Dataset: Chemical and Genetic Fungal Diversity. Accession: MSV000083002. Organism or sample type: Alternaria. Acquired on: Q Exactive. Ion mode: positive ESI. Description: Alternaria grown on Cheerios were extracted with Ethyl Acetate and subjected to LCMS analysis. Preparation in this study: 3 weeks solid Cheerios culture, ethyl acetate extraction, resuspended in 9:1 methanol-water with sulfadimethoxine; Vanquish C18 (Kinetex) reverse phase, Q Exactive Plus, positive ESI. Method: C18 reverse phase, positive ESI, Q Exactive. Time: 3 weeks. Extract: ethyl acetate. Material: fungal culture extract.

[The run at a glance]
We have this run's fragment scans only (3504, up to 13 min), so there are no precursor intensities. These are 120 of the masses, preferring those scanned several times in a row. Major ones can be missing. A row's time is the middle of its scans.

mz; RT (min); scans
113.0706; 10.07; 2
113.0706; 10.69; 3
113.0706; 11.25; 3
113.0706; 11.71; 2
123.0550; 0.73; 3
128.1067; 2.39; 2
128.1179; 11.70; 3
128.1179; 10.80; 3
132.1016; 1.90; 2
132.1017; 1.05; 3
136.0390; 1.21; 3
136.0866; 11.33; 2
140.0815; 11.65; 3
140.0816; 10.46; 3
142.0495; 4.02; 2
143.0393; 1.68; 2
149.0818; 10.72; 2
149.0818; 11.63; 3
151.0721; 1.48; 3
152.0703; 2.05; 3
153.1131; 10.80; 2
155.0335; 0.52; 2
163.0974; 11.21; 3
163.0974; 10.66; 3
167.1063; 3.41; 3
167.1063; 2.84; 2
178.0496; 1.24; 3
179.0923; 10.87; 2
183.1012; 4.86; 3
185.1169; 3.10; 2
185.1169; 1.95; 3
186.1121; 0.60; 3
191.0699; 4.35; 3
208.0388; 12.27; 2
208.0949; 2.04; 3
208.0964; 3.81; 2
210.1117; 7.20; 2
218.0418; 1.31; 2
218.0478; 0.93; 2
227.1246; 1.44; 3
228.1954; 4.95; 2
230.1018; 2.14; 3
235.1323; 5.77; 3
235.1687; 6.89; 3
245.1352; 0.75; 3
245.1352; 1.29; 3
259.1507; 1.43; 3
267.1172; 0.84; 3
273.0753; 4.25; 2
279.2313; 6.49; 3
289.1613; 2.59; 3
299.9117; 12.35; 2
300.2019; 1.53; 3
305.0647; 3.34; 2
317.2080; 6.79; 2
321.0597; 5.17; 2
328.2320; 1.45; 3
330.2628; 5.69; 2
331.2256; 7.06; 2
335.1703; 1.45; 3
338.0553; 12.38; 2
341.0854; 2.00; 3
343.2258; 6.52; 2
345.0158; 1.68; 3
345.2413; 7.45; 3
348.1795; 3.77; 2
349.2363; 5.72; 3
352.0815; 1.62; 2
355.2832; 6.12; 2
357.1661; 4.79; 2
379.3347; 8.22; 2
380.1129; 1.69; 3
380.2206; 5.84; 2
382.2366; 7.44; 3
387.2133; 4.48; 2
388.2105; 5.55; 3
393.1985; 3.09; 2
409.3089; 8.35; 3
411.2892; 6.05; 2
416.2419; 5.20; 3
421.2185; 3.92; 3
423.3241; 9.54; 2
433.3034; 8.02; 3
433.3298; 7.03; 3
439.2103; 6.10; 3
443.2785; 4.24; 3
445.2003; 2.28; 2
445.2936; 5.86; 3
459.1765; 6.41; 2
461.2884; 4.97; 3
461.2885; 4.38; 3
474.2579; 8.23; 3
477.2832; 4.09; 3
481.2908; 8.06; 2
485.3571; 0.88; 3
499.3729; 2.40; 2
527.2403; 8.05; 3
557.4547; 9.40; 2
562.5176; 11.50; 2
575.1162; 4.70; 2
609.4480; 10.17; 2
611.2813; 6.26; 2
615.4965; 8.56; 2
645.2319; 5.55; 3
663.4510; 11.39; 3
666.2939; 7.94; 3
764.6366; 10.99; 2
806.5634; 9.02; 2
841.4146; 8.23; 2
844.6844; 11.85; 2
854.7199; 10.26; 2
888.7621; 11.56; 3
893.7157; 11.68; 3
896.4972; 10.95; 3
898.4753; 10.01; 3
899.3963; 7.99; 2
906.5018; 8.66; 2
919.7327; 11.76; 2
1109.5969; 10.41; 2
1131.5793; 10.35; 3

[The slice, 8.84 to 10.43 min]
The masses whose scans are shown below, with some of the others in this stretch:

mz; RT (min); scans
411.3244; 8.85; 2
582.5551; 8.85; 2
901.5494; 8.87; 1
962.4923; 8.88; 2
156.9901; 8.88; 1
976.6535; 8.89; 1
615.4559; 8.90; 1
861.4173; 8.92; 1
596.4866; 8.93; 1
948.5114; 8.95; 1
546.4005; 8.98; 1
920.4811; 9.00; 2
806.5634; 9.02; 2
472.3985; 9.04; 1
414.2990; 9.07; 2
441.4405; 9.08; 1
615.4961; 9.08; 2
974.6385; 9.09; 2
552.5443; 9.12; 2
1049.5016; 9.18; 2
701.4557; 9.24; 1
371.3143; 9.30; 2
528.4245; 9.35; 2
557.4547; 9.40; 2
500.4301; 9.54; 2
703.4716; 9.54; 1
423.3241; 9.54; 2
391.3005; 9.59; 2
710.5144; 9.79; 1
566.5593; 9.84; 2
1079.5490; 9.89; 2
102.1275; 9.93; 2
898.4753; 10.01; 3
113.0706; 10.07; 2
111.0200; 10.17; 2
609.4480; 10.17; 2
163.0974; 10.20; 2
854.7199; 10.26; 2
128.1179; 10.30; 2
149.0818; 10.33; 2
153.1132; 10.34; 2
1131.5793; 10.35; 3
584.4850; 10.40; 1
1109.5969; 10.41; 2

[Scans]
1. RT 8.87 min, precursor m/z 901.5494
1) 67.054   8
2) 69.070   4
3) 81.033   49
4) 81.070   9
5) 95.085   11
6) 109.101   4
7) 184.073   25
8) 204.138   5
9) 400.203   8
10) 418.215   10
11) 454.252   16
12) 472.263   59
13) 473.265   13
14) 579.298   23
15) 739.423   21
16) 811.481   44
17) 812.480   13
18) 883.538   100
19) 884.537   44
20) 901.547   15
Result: Mass differences fit H2O to 883.538. By mass alone: 95.085 C7H11+, 81.070 C6H9+, 81.033 C5H5O+, 67.054 C5H7+.

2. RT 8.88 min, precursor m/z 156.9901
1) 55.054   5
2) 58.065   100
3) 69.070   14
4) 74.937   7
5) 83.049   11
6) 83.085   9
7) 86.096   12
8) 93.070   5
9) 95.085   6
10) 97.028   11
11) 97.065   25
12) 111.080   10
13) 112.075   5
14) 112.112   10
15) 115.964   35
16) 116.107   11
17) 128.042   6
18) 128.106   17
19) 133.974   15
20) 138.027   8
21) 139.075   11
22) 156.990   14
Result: Unassigned.

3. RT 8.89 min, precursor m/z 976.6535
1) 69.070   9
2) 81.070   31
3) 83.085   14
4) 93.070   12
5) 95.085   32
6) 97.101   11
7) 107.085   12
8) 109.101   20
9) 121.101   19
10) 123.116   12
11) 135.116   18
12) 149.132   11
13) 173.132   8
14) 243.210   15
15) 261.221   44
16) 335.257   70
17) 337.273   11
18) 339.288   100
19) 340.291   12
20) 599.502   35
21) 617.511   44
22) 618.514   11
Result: By mass alone: 173.132 C13H17+, 149.132 C11H17+, 135.116 C10H15+, 123.116 C9H15+, 121.101 C9H13+, 109.101 C8H13+, 107.085 C8H11+, 97.101 C7H13+, 95.085 C7H11+, 93.070 C7H9+, 83.085 C6H11+, 81.070 C6H9+, 69.070 C5H9+.

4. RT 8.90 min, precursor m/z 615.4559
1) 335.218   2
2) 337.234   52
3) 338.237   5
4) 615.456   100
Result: Best ion formula, uncertain: C36H64NaO6+. This scan alone may not settle the call. Estimated probability 0.72.
Annotated peaks:
  335.218 C18H32NaO4+
  337.234 C18H34NaO4+
  615.456 C36H64NaO6+ (precursor)

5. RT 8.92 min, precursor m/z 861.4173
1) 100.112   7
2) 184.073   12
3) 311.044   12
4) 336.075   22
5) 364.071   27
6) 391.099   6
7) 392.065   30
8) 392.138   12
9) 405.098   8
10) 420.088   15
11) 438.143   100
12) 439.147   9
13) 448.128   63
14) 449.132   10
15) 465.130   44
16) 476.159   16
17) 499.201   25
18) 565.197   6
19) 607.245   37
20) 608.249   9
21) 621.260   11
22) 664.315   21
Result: By mass alone: 100.112 C6H14N+.

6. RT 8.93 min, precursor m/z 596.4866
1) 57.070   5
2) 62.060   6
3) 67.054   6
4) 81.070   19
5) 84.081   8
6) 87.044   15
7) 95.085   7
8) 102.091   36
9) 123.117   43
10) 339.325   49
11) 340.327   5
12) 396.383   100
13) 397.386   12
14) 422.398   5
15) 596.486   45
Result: Ion C35H66NO6+, likely [M+H]+ of C35H65NO6; structure open. Estimated probability 0.79.
Candidates for C35H65NO6 [M+H]+, with the chance of each:
  CCCCCCCCCCCCCCCCCCCC(=O)OCCN1C(C)(C)CC(OC(=O)CCC(=O)O)CC1(C)C (in silico), p=0.15
  none of these, p=0.85
Annotated peaks:
  57.070 C4H9+
  62.060 C2H8NO+
  67.054 C5H7+
  81.070 C6H9+
  84.081 C5H10N+
  87.044 C4H7O2+
  95.085 C7H11+
  102.091 C5H12NO+
  123.117 C9H15+
  339.325 C22H43O2+
  396.383 C25H50NO2+
  422.398 C27H52NO2+
  596.486 C35H66NO6+ (precursor)

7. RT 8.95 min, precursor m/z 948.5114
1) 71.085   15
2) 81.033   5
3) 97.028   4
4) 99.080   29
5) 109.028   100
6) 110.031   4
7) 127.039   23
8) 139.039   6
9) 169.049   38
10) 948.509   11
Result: Best ion formula, uncertain: C46H78NO19+. Estimated probability 0.60.
Annotated peaks:
  71.085 C5H11+
  81.033 C5H5O+
  97.028 C5H5O2+
  99.080 C6H11O+
  109.028 C6H5O2+
  127.039 C6H7O3+
  139.039 C7H7O3+
  169.049 C8H9O4+
  948.509 C46H78NO19+ (precursor)

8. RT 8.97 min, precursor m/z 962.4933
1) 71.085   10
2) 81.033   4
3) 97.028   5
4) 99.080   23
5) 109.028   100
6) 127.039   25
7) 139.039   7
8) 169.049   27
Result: Best ion formula, uncertain: C46H76NO20+. Estimated probability 0.60.
Annotated peaks:
  71.085 C5H11+
  81.033 C5H5O+
  97.028 C5H5O2+
  99.080 C6H11O+
  109.028 C6H5O2+
  127.039 C6H7O3+
  139.039 C7H7O3+
  169.049 C8H9O4+

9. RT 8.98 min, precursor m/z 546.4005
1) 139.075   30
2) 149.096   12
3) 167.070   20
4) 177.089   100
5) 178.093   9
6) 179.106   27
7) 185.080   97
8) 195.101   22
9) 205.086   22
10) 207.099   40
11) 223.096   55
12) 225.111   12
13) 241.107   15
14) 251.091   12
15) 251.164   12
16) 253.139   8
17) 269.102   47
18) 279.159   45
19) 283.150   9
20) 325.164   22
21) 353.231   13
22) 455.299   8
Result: Best ion formula, uncertain: C29H56NO8+. Estimated probability 0.56.
Annotated peaks:
  139.075 C8H11O2+
  149.096 C10H13O+
  167.070 C9H11O3+
  179.106 C11H15O2+
  185.080 C9H13O4+
  195.101 C11H15O3+
  205.086 C12H13O3+
  223.096 C12H15O4+
  225.111 C12H17O4+
  241.107 C12H17O5+
  251.091 C13H15O5+
  251.164 C15H23O3+
  269.102 C13H17O6+
  279.159 C16H23O4+

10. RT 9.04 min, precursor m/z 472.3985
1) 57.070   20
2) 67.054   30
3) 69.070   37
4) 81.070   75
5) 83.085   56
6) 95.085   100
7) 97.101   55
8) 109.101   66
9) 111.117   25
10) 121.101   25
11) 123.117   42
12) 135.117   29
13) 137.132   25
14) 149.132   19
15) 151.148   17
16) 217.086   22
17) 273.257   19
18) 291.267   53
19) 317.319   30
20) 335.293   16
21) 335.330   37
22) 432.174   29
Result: Ranked ion formulas (unconfirmed): C27H54NO5+, score 0.69. If C27H54NO5+: assigned product ions: 335.330 C23H43O+, 151.148 C11H19+, 149.132 C11H17+, 137.132 C10H17+, 135.117 C10H15+, 123.117 C9H15+, 121.101 C9H13+, 111.117 C8H15+, 109.101 C8H13+, 97.101 C7H13+, 95.085 C7H11+, 83.085 C6H11+, 81.070 C6H9+, 69.070 C5H9+, 67.054 C5H7+, 57.070 C4H9+.

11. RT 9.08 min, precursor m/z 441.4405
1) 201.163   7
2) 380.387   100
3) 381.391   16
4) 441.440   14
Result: Best ion formula, uncertain: C27H57N2O2+. Estimated probability 0.84.
Annotated peaks:
  201.163 C15H21+
  380.387 C25H50NO+ loss of C2H7NO
  441.440 C27H57N2O2+ (precursor)

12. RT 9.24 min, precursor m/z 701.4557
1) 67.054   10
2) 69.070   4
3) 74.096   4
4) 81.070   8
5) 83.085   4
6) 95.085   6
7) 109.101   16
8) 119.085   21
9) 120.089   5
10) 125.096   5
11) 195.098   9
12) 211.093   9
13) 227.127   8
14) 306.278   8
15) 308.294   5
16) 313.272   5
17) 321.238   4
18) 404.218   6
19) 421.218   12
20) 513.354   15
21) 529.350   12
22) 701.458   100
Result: By mass alone: 125.096 C8H13O+, 119.085 C9H11+, 109.101 C8H13+, 95.085 C7H11+, 83.085 C6H11+, 81.070 C6H9+, 74.096 C4H12N+, 69.070 C5H9+, 67.054 C5H7+.

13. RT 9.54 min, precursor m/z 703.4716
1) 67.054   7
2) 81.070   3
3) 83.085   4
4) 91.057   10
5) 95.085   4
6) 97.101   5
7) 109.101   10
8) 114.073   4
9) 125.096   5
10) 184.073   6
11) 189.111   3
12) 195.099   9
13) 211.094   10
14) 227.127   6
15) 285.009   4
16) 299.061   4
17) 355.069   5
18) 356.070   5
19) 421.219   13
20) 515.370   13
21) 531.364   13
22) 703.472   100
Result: By mass alone: 125.096 C8H13O+, 109.101 C8H13+, 97.101 C7H13+, 95.085 C7H11+, 83.085 C6H11+, 81.070 C6H9+, 67.054 C5H7+.

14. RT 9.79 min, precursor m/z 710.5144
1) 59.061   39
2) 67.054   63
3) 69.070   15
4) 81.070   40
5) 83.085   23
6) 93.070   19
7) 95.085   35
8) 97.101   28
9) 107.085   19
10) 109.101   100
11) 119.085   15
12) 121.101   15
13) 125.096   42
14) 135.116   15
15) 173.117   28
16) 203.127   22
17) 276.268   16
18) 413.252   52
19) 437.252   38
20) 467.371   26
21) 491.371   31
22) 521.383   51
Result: By mass alone: 173.117 C9H17O3+, 135.116 C10H15+, 125.096 C8H13O+, 121.101 C9H13+, 119.085 C9H11+, 109.101 C8H13+, 107.085 C8H11+, 97.101 C7H13+, 95.085 C7H11+, 93.070 C7H9+, 83.085 C6H11+, 81.070 C6H9+, 69.070 C5H9+, 67.054 C5H7+, 59.061 C2H7N2+.

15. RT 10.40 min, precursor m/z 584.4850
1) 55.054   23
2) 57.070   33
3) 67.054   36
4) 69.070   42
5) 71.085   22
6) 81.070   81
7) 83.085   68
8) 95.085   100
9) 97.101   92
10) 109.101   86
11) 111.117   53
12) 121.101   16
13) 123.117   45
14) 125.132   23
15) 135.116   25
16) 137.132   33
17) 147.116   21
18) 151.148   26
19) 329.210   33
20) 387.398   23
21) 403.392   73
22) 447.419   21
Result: By mass alone: 151.148 C11H19+, 147.116 C11H15+, 137.132 C10H17+, 135.116 C10H15+, 125.132 C9H17+, 123.117 C9H15+, 121.101 C9H13+, 111.117 C8H15+, 109.101 C8H13+, 97.101 C7H13+, 95.085 C7H11+, 83.085 C6H11+, 81.070 C6H9+, 71.085 C5H11+, 69.070 C5H9+, 67.054 C5H7+, 57.070 C4H9+, 55.054 C4H7+. Ranked ion formulas (unconfirmed): C34H66NO6+, score 0.46.

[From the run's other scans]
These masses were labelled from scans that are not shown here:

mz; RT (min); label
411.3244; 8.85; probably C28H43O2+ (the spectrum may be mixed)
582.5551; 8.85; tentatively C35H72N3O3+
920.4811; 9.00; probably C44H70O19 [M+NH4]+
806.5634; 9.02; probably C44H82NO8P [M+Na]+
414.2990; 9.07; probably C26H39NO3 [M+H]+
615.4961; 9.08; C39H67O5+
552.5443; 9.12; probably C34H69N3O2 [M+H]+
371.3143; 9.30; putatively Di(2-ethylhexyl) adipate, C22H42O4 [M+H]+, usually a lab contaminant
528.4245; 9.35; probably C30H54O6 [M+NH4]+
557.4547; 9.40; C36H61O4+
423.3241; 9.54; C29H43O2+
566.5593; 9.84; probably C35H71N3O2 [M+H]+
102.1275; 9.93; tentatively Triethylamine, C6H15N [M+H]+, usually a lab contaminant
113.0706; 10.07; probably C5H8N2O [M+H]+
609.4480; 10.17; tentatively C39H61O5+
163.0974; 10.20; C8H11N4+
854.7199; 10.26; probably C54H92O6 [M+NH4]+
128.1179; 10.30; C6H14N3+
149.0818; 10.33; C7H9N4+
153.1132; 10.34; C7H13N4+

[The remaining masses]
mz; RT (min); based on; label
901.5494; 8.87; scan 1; unlabelled
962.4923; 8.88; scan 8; tentatively C46H76NO20+
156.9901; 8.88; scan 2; unlabelled
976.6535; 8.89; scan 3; unlabelled
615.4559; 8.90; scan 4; tentatively C36H64NaO6+
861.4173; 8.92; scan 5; unlabelled
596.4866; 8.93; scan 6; probably C35H65NO6 [M+H]+
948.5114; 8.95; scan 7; tentatively C46H78NO19+
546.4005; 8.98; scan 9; tentatively C29H56NO8+
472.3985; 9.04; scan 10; unlabelled
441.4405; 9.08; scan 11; tentatively C27H57N2O2+
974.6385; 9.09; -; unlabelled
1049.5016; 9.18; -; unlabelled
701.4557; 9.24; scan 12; unlabelled
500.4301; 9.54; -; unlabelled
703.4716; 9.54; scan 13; unlabelled
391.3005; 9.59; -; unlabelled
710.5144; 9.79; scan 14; unlabelled
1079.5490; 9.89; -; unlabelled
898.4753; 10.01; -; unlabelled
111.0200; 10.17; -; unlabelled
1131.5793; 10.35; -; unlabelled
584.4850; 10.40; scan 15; unlabelled
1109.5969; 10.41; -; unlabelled